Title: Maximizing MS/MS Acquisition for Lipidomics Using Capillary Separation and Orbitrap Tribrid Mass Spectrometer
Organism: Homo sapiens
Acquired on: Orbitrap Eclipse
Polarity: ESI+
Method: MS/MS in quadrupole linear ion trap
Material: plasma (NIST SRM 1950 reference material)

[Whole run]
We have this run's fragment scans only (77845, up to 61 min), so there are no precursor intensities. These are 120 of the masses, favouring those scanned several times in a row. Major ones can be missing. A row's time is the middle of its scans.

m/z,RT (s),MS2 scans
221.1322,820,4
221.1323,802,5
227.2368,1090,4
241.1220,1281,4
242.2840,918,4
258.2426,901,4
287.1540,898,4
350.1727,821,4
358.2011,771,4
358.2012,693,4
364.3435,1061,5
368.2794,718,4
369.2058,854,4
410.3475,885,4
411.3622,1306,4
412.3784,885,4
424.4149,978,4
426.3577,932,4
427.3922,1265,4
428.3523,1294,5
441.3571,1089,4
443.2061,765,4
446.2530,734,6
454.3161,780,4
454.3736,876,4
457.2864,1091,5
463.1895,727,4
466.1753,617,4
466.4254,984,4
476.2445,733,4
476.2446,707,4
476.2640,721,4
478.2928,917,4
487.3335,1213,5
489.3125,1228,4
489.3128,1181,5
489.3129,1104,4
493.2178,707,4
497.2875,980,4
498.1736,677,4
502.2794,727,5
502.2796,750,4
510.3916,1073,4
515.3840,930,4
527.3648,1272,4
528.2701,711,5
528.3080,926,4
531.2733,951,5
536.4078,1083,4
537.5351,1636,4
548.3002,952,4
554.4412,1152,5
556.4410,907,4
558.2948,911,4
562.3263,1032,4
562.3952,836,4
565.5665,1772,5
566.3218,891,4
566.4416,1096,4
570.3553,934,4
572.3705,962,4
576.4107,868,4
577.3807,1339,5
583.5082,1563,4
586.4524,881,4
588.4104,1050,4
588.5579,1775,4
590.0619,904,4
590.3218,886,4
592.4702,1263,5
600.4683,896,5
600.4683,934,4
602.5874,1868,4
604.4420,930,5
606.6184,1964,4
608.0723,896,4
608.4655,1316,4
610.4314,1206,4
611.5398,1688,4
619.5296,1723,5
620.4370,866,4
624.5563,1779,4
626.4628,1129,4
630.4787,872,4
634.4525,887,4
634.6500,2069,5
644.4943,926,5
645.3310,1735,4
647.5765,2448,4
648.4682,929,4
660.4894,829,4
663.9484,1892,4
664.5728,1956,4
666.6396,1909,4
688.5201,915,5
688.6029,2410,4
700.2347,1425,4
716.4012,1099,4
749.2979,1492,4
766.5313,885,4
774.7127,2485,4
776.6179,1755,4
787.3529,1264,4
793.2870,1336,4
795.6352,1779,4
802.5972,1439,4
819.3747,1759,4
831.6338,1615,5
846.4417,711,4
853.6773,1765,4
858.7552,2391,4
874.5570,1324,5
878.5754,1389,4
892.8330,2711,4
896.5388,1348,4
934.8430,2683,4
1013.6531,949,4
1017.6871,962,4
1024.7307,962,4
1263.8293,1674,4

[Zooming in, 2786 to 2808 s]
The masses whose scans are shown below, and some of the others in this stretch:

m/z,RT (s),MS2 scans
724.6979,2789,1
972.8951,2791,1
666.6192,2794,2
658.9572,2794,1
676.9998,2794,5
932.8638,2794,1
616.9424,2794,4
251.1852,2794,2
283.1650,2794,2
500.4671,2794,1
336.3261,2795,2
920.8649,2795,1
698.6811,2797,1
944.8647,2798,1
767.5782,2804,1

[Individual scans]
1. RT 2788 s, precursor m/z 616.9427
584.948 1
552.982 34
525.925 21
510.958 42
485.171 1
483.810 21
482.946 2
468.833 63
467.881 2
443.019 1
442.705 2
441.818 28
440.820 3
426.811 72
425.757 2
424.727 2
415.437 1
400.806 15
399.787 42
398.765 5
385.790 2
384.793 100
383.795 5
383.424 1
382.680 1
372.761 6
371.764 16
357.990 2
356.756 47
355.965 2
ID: Likely inorganic or metal-containing ion.

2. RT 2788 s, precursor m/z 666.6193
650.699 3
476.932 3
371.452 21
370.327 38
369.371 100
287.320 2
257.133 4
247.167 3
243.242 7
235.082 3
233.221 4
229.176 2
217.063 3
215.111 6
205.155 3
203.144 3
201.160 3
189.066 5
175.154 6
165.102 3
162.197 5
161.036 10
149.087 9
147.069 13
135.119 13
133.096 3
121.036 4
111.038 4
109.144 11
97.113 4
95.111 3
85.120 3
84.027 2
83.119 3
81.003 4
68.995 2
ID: Best ion formula, uncertain: C45H80NO2+.

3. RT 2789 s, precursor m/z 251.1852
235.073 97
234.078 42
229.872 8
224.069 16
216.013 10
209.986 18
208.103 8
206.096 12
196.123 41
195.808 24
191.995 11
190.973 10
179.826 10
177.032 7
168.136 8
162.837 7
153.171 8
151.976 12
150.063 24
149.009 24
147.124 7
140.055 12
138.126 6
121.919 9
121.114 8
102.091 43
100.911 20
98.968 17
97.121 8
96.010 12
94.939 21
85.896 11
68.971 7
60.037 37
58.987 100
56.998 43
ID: Not annotated.

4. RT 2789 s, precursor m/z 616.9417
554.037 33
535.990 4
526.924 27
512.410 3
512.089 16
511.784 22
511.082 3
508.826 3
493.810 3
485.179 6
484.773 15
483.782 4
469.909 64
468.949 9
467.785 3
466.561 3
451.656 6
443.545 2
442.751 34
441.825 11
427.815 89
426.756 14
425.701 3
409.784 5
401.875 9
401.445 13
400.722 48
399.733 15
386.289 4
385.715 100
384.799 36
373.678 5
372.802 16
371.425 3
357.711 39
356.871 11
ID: Likely inorganic or metal-containing ion.

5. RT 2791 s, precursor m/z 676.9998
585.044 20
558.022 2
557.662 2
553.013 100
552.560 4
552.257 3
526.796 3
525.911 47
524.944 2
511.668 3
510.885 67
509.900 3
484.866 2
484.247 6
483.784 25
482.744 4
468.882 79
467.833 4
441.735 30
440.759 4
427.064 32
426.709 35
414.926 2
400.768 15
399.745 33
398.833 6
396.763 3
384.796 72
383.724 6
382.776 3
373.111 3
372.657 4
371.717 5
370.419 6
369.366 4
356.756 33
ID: Likely inorganic or metal-containing ion.

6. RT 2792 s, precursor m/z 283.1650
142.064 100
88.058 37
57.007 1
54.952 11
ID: Best ion formula, uncertain: C14H23N2O4+. This scan alone may not settle the call.
Fragment ions: 142.064 = C10H8N+
Candidates for C7H11NO2 [2M+H]+, with the chance of each: 1-morpholin-4-ylprop-2-en-1-one, C=CC(=O)N1CCOCC1, p=0.24; something else, p=0.76

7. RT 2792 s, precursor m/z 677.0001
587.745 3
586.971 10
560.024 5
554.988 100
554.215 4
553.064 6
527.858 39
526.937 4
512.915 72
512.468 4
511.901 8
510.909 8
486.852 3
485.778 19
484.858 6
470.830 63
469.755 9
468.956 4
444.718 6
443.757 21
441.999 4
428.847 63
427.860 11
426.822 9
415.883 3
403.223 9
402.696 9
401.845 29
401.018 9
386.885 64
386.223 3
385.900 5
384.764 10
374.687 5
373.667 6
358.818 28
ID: Likely inorganic or metal-containing ion.

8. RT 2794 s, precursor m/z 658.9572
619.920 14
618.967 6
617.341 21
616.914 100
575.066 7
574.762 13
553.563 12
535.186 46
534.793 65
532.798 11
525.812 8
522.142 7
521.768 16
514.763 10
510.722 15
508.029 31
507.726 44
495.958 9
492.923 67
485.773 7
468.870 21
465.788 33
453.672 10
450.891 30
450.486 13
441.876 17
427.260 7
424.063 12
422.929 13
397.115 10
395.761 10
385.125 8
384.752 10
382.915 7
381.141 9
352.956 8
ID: Likely inorganic or metal-containing ion.

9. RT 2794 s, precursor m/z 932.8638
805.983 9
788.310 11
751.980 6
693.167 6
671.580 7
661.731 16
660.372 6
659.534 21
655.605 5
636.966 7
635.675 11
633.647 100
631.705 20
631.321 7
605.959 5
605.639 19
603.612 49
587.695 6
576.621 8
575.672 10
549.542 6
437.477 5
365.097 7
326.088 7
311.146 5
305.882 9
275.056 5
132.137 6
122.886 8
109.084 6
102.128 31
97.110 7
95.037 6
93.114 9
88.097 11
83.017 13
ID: Best ion formula, uncertain: C59H114NO6+.

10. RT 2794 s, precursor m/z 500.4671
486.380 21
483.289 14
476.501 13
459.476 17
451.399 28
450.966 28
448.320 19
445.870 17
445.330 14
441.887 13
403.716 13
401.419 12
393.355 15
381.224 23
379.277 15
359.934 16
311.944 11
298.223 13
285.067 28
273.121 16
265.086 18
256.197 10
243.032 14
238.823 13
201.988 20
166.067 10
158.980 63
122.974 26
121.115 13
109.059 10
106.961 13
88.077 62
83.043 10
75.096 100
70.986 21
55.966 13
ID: Best ion formula, uncertain: C30H62NO4+. Some main peaks are unassigned, so the spectrum may be mixed.

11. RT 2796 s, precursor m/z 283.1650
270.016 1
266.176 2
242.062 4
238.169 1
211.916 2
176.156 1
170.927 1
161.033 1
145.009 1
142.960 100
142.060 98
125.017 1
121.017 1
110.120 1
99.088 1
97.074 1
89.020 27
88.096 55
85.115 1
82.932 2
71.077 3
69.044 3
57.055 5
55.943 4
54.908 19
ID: Best ion formula, uncertain: C14H23N2O4+. This scan alone may not settle the call. Some main peaks are unassigned, so the spectrum may be mixed.

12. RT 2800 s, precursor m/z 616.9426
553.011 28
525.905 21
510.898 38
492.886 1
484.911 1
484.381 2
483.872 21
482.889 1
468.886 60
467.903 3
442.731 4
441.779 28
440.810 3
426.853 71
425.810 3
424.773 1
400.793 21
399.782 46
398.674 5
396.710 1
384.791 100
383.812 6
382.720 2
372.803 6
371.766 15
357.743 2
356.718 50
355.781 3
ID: Likely inorganic or metal-containing ion.

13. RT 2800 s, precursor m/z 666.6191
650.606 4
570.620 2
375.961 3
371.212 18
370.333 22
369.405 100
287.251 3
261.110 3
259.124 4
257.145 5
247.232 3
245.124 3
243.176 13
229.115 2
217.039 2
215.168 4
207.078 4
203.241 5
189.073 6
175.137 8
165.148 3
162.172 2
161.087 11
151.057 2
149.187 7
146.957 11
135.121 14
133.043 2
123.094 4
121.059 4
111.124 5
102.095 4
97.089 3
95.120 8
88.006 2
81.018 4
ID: Composition C45H80NO2+; not identified further. This scan alone may not settle the call. Some main peaks are unassigned, so the spectrum may be mixed.

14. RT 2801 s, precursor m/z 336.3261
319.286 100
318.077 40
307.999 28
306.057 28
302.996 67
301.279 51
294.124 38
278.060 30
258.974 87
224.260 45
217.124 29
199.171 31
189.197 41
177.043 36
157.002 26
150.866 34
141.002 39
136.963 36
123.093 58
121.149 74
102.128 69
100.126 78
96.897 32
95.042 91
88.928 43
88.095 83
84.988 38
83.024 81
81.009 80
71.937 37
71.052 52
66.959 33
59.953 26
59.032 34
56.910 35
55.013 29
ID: Best ion formula, uncertain: C22H42NO+.

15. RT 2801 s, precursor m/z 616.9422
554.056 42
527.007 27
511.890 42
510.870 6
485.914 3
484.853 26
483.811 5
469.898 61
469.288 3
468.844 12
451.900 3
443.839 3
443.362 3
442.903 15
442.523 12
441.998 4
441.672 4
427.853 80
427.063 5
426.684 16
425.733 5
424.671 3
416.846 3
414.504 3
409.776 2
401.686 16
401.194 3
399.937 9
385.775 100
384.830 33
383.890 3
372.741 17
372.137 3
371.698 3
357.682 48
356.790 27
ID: Likely inorganic or metal-containing ion.

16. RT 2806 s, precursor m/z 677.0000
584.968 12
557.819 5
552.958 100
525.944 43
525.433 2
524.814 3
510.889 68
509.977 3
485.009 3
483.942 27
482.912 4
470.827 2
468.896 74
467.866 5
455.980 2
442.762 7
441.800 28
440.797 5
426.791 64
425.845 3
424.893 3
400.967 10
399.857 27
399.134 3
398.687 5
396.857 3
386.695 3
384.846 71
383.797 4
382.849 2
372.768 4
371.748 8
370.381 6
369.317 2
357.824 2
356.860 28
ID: Likely inorganic or metal-containing ion.

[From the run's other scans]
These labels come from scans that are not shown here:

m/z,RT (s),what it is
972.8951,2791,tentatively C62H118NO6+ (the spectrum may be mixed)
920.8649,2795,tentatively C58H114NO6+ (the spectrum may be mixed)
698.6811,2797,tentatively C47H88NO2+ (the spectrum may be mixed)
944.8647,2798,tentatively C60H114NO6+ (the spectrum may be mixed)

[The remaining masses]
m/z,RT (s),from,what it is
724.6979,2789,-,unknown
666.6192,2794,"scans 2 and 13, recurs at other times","tentatively C45H80NO2+ (perhaps background, or a peak's tail)"
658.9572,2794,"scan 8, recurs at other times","probably an inorganic or metal-containing ion (perhaps background, or a peak's tail)"
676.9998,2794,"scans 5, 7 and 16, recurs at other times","probably an inorganic or metal-containing ion (perhaps background, or a peak's tail)"
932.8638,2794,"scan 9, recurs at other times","tentatively C59H114NO6+ (perhaps background, or a peak's tail)"
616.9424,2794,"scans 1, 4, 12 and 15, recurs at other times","probably an inorganic or metal-containing ion (perhaps background, or a peak's tail)"
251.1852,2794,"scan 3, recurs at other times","unknown (perhaps background, or a peak's tail)"
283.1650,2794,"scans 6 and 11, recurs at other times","tentatively C14H23N2O4+ (perhaps background, or a peak's tail)"
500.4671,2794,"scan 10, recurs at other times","tentatively C30H62NO4+ (the spectrum may be mixed) (perhaps background, or a peak's tail)"
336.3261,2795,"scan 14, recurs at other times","tentatively C22H42NO+ (perhaps background, or a peak's tail)"
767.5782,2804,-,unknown